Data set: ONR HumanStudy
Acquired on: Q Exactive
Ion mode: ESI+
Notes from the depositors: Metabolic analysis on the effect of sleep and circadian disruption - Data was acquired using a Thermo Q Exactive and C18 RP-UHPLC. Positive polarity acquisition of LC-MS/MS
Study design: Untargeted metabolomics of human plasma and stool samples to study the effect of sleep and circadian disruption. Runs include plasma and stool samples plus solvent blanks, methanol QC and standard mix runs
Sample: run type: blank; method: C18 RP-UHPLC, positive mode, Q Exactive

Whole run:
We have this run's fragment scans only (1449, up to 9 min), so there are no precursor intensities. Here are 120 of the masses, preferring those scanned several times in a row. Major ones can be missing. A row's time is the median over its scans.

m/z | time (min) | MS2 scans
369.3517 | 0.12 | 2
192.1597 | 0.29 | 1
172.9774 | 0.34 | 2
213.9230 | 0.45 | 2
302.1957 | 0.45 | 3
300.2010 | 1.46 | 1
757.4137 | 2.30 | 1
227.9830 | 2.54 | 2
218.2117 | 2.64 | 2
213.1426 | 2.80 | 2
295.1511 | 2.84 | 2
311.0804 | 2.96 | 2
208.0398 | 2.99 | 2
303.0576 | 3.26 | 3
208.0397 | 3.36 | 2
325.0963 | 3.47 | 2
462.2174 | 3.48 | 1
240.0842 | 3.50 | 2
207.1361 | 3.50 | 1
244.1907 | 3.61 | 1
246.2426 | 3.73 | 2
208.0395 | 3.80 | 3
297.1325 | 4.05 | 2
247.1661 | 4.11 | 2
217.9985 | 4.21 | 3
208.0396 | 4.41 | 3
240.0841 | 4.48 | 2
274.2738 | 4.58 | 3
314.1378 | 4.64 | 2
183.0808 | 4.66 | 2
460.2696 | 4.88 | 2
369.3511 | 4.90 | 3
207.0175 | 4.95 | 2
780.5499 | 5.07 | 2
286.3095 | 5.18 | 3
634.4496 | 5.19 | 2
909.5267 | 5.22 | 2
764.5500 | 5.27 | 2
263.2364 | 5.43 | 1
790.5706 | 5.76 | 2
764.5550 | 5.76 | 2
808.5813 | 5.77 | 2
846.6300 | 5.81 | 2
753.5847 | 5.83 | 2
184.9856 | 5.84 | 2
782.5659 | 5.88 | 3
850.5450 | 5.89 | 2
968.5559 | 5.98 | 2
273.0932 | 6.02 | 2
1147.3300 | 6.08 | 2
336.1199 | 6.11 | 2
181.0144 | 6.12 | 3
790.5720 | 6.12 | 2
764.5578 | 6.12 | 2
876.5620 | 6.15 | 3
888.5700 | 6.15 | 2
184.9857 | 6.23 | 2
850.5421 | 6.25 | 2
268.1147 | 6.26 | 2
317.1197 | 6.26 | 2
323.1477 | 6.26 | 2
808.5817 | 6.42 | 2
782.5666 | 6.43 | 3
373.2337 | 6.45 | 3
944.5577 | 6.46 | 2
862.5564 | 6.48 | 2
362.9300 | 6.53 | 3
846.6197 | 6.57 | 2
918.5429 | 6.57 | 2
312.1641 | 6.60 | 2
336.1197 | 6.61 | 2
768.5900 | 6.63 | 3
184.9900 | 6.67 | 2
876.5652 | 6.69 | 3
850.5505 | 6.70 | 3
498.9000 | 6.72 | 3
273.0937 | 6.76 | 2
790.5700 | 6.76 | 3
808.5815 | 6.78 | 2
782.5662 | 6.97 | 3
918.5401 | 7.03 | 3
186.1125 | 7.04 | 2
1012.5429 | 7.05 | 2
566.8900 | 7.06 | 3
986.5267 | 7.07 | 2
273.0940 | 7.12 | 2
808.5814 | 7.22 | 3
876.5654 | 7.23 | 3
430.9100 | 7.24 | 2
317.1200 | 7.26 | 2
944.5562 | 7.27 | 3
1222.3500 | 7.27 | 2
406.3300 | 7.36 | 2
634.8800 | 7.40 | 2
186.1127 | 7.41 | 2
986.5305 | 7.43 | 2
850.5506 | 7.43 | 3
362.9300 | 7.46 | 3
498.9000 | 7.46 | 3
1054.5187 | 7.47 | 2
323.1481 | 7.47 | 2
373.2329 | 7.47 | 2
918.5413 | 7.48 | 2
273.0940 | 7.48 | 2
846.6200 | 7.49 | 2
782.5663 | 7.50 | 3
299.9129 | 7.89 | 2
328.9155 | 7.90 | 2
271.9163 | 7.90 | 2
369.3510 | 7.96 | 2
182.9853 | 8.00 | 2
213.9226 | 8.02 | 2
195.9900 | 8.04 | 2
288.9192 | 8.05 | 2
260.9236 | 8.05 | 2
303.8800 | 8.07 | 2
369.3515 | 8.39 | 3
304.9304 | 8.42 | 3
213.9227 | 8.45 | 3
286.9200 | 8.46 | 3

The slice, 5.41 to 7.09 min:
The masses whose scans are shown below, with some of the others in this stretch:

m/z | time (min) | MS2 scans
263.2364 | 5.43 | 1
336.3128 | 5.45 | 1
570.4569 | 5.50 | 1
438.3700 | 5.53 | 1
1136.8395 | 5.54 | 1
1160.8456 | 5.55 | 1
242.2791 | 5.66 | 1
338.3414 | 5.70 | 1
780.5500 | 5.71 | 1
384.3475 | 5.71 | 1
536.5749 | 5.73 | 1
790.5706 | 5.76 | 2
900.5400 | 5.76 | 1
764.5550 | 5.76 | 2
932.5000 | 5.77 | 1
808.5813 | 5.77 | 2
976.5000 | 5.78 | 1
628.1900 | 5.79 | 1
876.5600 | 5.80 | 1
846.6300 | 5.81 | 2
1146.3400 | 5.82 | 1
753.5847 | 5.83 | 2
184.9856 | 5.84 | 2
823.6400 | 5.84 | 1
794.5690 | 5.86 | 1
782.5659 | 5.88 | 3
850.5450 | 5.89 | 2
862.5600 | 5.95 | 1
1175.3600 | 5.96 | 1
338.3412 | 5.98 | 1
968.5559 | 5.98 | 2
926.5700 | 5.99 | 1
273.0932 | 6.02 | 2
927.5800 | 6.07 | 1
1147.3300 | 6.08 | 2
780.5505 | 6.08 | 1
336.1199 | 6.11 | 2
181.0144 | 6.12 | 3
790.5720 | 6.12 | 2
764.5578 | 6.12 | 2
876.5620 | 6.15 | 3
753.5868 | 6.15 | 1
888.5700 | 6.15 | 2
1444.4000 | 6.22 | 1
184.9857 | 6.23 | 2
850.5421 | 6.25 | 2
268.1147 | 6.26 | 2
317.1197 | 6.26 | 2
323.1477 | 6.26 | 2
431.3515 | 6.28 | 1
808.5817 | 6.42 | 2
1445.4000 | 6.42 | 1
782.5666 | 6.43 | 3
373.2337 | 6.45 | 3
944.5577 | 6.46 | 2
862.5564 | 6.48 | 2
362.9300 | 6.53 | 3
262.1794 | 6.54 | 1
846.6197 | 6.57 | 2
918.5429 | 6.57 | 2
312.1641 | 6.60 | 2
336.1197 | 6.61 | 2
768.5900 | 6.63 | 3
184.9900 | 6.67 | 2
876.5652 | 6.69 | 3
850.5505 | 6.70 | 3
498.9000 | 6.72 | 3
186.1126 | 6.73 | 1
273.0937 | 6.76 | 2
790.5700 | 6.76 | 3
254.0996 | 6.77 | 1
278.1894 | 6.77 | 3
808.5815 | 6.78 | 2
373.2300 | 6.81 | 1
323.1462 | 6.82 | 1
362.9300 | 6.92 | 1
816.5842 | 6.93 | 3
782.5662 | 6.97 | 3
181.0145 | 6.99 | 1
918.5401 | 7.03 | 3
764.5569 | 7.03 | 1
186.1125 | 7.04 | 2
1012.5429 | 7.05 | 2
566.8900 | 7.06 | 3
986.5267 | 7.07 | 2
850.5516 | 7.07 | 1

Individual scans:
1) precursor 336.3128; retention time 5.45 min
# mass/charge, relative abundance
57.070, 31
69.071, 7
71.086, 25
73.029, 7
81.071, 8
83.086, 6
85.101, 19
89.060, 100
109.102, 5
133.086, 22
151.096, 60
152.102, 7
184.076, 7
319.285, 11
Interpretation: [M+NH4]+ of C18H38O4; probably Triethylene Glycol Monododecyl Ether, CCCCCCCCCCCCOCCOCCOCCO or a near isomer. Likely class: Organooxygen compounds.
Annotated peaks: m/z 57.070 C4H9+; m/z 69.071 C5H9+; m/z 71.086 C5H11+; m/z 73.029 C3H5O2+; m/z 81.071 C6H9+; m/z 83.086 C6H11+; m/z 85.101 C6H13+; m/z 109.102 C8H13+; m/z 151.096 C6H15O4+; m/z 319.285 C18H39O4+ loss of NH3

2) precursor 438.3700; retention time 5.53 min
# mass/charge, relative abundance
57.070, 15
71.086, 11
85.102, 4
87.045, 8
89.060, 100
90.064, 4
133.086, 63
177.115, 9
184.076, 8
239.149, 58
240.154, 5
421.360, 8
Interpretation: No annotation.

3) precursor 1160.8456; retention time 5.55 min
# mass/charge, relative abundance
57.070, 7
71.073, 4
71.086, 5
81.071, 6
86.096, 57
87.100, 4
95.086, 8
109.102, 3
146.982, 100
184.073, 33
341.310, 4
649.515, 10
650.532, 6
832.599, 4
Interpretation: Unknown.

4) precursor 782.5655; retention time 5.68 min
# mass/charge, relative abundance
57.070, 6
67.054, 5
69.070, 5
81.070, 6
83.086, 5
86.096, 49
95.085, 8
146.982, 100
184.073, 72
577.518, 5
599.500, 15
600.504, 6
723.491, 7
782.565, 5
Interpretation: Ion C42H82NNaO8P+, likely [M+Na]+ of C42H82NO8P; structure open.
Annotated peaks: m/z 57.070 C4H9+; m/z 67.054 C5H7+; m/z 69.070 C5H9+; m/z 81.070 C6H9+; m/z 83.086 C6H11+; m/z 86.096 C5H12N+; m/z 95.085 C7H11+; m/z 146.982 C2H5NaO4P+; m/z 723.491 C39H73NaO8P+ loss of C3H9N; m/z 782.565 precursor

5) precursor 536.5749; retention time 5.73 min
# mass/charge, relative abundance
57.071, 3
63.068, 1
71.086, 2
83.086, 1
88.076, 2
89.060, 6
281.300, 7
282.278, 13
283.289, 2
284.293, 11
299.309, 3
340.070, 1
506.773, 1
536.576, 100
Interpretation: Ion C36H74NO+, likely [M+H]+ of C36H73NO; structure open. Likely class: Fatty Acyls. This scan alone may not settle the call.
Annotated peaks: m/z 57.071 C4H9+; m/z 71.086 C5H11+; m/z 83.086 C6H11+; m/z 88.076 C4H10NO+; m/z 282.278 C18H36NO+; m/z 284.293 C18H38NO+; m/z 536.576 precursor
Structure candidates for C36H73NO [M+H]+, most likely first: 27% N-octadecyloctadecanamide, CCCCCCCCCCCCCCCCCCNC(=O)CCCCCCCCCCCCCCCCC; 4% CCCCCCCCCCCCCCCCCCNC(=O)CCCCCCCCCCCCCCC(C)C (in silico); 4% 16-methyl-N-(16-methylheptadecyl)heptadecanamide, CC(C)CCCCCCCCCCCCCCCNC(=O)CCCCCCCCCCCCCCC(C)C; 65% not listed

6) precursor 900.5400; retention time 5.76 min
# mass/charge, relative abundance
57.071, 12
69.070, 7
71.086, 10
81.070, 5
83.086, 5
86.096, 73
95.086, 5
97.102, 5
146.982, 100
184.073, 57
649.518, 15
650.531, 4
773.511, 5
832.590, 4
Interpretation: Unassigned.

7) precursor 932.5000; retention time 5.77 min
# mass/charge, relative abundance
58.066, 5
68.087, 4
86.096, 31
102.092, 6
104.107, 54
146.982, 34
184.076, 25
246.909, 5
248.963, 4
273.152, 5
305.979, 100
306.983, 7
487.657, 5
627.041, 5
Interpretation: Unassigned.

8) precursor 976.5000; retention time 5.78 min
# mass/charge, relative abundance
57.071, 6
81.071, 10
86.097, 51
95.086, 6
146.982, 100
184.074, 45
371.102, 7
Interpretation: Unassigned.

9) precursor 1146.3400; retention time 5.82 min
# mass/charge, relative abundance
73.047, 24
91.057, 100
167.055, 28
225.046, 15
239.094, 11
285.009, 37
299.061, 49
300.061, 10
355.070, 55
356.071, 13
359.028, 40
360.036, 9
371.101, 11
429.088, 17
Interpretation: Likely siloxane background ion.

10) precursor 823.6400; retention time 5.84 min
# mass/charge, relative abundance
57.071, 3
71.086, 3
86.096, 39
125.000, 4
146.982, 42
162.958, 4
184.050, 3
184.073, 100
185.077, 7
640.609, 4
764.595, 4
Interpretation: Tentatively the lipid PC O-40:5 (C48H88NO7P, [M+H]+). The selected precursor is its M+1 isotope peak.

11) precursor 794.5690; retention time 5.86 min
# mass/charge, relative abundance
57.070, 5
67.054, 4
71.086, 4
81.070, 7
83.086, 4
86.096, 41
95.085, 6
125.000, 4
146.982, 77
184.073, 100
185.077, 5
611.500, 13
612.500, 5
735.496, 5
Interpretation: Best ion formula, uncertain: C45H81NO8P+.
Annotated peaks: m/z 57.070 C4H9+; m/z 67.054 C5H7+; m/z 71.086 C5H11+; m/z 81.070 C6H9+; m/z 86.096 C5H12N+; m/z 95.085 C7H11+; m/z 184.073 C5H15NO4P+; m/z 735.496 C42H72O8P+ loss of C3H9N

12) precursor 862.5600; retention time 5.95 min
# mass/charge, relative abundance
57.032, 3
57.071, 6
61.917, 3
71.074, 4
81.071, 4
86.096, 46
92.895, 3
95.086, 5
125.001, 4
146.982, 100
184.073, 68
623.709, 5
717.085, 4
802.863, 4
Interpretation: Best ion formula, uncertain: C46H82NNaO10P+. This ion alone may not settle the call.
Annotated peaks: m/z 57.071 C4H9+; m/z 81.071 C6H9+; m/z 86.096 C5H12N+; m/z 95.086 C7H11+; m/z 146.982 C2H5NaO4P+

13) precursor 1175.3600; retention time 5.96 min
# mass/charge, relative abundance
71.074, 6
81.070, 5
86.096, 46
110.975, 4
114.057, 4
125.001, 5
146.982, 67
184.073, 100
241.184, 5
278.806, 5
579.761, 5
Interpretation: Unassigned.

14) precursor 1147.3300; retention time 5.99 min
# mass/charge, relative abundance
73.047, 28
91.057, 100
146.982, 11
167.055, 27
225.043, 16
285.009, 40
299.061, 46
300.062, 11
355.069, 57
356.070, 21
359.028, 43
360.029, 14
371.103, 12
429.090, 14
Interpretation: Likely siloxane background ion.

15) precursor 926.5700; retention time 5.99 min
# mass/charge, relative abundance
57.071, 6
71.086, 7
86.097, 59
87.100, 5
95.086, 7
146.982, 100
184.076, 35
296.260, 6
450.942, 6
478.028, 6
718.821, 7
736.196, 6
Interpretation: Not annotated.

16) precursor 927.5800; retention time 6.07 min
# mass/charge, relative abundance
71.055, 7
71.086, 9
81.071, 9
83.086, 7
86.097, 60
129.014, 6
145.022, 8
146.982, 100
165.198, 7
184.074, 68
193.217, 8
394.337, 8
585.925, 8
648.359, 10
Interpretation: Not annotated.

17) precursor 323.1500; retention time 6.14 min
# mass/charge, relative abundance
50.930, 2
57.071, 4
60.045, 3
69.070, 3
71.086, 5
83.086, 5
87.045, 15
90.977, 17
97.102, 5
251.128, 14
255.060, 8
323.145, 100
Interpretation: No confident match or formula.

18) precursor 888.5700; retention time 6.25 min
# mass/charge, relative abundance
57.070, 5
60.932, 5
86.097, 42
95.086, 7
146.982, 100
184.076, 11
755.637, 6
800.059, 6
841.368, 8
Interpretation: Ion C48H84NNaO10P+, likely [M+Na]+ of C48H84NO10P; structure open.
Annotated peaks: m/z 57.070 C4H9+; m/z 86.097 C5H12N+; m/z 95.086 C7H11+; m/z 146.982 C2H5NaO4P+; m/z 184.076 C12H10NO+

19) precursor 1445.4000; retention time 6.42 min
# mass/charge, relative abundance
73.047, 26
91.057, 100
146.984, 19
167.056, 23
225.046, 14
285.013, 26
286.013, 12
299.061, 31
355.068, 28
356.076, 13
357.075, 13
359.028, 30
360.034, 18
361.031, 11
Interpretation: Likely siloxane background ion.

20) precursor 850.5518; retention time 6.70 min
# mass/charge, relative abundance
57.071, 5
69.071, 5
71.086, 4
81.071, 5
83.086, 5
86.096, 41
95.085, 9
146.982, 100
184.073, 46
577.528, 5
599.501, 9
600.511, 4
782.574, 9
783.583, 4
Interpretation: No confident match or formula.

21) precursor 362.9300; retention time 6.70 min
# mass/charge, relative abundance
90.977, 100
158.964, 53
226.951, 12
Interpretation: Likely salt cluster ion.

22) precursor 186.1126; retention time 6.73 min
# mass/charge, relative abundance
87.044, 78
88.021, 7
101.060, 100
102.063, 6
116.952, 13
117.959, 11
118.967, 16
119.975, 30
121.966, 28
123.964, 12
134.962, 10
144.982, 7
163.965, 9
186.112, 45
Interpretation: The ion is C9H16NO3+. This scan alone may not settle the call.
Annotated peaks: m/z 87.044 C4H7O2+ loss of C5H9NO; m/z 101.060 C5H9O2+ loss of C4H7NO; m/z 186.112 precursor

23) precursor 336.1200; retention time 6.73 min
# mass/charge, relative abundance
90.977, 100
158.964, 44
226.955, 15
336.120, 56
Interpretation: Best ion formula, uncertain: C18H19NNaO4+. This ion alone may not settle the call. Some main peaks are unassigned, so the spectrum may be mixed.

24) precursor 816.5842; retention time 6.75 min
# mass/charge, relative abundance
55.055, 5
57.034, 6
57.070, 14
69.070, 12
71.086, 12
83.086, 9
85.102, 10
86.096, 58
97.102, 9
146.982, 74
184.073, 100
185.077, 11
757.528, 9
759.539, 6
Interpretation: No confident match or formula.

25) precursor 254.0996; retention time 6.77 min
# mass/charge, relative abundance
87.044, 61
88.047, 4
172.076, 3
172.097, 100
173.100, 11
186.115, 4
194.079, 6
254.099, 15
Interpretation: [M+Na]+ of C10H17NO5; best candidate, uncertain: 2-[acetyl(2-acetyloxyethyl)amino]ethyl acetate, CC(=O)OCCN(CCOC(C)=O)C(C)=O.
Annotated peaks: m/z 87.044 C4H7O2+; m/z 172.097 C8H14NO3+ loss of C2H3NaO2; m/z 194.079 C8H13NNaO3+ loss of C2H4O2; m/z 254.099 precursor
Structure candidates for C10H17NO5 [M+Na]+, most likely first: 65% 2-[acetyl(2-acetyloxyethyl)amino]ethyl acetate, CC(=O)OCCN(CCOC(C)=O)C(C)=O; 35% not listed

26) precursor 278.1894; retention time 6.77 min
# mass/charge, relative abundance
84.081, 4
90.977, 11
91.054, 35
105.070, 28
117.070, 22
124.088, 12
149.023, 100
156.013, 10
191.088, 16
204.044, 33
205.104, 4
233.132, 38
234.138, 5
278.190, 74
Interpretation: The ion is C20H24N+.

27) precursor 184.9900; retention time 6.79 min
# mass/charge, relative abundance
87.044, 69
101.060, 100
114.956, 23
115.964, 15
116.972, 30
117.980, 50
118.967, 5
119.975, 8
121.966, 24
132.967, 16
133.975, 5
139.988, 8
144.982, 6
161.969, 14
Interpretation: Likely inorganic or metal-containing ion.

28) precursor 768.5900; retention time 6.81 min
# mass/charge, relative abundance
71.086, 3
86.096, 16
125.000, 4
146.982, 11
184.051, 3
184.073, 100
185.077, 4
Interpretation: Best ion formula, uncertain: C44H83NO7P+. Likely class: Glycerophospholipids.
Annotated peaks: m/z 86.096 C5H12N+; m/z 125.000 C2H6O4P+; m/z 184.073 C5H15NO4P+

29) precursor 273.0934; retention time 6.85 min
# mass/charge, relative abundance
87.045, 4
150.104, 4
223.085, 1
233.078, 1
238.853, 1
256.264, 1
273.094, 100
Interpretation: Tentative formulas, best first: C16H17O2S+ 0.14.

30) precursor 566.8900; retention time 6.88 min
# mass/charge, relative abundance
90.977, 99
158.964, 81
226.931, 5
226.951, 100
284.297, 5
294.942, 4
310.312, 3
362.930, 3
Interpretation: Likely salt cluster ion.

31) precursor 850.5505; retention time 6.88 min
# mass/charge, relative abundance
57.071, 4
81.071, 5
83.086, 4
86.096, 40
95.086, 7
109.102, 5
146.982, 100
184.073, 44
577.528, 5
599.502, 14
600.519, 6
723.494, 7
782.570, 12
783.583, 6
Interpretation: Unassigned.

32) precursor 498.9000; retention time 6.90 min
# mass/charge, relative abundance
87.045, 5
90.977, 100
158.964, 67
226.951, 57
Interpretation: Likely salt cluster ion.

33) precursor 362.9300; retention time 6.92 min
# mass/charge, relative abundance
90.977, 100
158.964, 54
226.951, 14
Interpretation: Likely salt cluster ion.

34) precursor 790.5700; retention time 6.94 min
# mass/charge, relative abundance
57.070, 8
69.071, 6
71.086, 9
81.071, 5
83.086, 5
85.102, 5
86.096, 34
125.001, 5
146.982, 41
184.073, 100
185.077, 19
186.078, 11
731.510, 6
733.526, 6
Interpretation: Best ion formula, uncertain: C44H82NNaO7P+. Likely class: Glycerophospholipids.
Annotated peaks: m/z 57.070 C4H9+; m/z 69.071 C5H9+; m/z 71.086 C5H11+; m/z 81.071 C6H9+; m/z 83.086 C6H11+; m/z 85.102 C6H13+; m/z 86.096 C5H12N+; m/z 146.982 C2H5NaO4P+

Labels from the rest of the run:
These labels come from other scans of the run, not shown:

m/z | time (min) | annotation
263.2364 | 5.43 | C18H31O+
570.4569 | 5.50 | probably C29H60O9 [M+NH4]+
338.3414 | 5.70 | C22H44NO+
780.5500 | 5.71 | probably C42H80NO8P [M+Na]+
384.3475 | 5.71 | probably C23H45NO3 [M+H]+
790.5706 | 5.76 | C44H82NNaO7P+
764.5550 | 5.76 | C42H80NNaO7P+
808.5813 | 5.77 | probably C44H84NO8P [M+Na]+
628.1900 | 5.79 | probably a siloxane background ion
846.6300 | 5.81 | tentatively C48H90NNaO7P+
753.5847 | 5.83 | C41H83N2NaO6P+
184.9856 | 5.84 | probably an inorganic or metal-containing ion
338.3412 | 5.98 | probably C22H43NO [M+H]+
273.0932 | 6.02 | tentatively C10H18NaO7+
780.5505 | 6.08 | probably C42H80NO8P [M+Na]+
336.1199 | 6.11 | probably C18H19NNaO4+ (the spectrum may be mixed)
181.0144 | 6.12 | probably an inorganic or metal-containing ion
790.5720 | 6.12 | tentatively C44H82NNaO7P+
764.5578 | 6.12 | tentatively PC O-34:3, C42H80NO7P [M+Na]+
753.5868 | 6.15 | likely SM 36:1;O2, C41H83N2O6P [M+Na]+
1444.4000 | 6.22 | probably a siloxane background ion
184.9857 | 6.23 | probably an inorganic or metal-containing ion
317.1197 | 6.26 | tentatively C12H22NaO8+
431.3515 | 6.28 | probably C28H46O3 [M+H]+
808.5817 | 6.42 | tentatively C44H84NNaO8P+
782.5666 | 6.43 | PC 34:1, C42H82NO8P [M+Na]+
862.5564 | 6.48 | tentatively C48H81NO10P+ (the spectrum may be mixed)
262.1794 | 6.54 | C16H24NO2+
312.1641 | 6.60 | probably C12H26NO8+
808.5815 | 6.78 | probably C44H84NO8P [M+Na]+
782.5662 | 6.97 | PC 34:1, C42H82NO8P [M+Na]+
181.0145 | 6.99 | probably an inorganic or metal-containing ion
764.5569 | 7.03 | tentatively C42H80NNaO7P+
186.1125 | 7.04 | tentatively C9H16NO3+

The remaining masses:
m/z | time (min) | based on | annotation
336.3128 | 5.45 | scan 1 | likely Triethylene Glycol Monododecyl Ether or an isomer, C18H38O4 [M+NH4]+, usually a lab contaminant
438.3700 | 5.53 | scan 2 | not assigned
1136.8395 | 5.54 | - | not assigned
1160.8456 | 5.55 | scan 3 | not assigned
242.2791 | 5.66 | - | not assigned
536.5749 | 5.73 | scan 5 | probably C36H73NO [M+H]+
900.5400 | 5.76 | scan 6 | not assigned
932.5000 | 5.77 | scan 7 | not assigned
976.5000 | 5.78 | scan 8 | not assigned
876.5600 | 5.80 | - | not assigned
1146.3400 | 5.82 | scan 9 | probably a siloxane background ion
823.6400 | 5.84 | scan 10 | perhaps an isotope peak of C48H89NO7P+
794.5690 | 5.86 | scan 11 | tentatively C45H81NO8P+
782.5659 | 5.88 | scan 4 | probably C42H82NO8P [M+Na]+
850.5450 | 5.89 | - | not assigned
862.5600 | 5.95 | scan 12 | tentatively C46H82NNaO10P+
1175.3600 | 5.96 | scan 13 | not assigned
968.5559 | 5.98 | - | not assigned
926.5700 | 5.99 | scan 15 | not assigned
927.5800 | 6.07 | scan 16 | not assigned
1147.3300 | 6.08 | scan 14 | probably a siloxane background ion
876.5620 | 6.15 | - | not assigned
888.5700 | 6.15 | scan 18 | probably C48H84NO10P [M+Na]+
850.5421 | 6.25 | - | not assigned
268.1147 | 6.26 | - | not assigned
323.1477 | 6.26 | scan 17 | not assigned
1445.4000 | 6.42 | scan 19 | probably a siloxane background ion
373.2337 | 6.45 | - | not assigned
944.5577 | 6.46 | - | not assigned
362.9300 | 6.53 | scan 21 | probably a salt cluster ion
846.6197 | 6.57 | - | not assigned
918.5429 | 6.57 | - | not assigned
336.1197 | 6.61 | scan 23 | tentatively C18H19NNaO4+ (the spectrum may be mixed)
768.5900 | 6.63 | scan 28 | tentatively C44H83NO7P+
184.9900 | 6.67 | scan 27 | probably an inorganic or metal-containing ion
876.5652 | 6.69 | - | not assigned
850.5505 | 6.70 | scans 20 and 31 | not assigned
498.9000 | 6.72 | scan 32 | probably a salt cluster ion
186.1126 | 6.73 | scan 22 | probably C9H16NO3+
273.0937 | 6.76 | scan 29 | not assigned
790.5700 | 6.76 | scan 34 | tentatively C44H82NNaO7P+
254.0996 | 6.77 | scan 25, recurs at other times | tentatively 2-[acetyl(2-acetyloxyethyl)amino]ethyl acetate, C10H17NO5 [M+Na]+, usually a lab contaminant (perhaps background, or a peak's tail)
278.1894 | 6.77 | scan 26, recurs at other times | probably C20H24N+ (perhaps background, or a peak's tail)
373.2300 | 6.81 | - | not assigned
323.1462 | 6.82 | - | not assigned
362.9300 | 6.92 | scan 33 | probably a salt cluster ion
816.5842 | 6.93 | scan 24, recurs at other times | not assigned (perhaps background, or a peak's tail)
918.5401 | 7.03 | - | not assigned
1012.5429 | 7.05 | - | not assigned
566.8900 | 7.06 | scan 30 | probably a salt cluster ion
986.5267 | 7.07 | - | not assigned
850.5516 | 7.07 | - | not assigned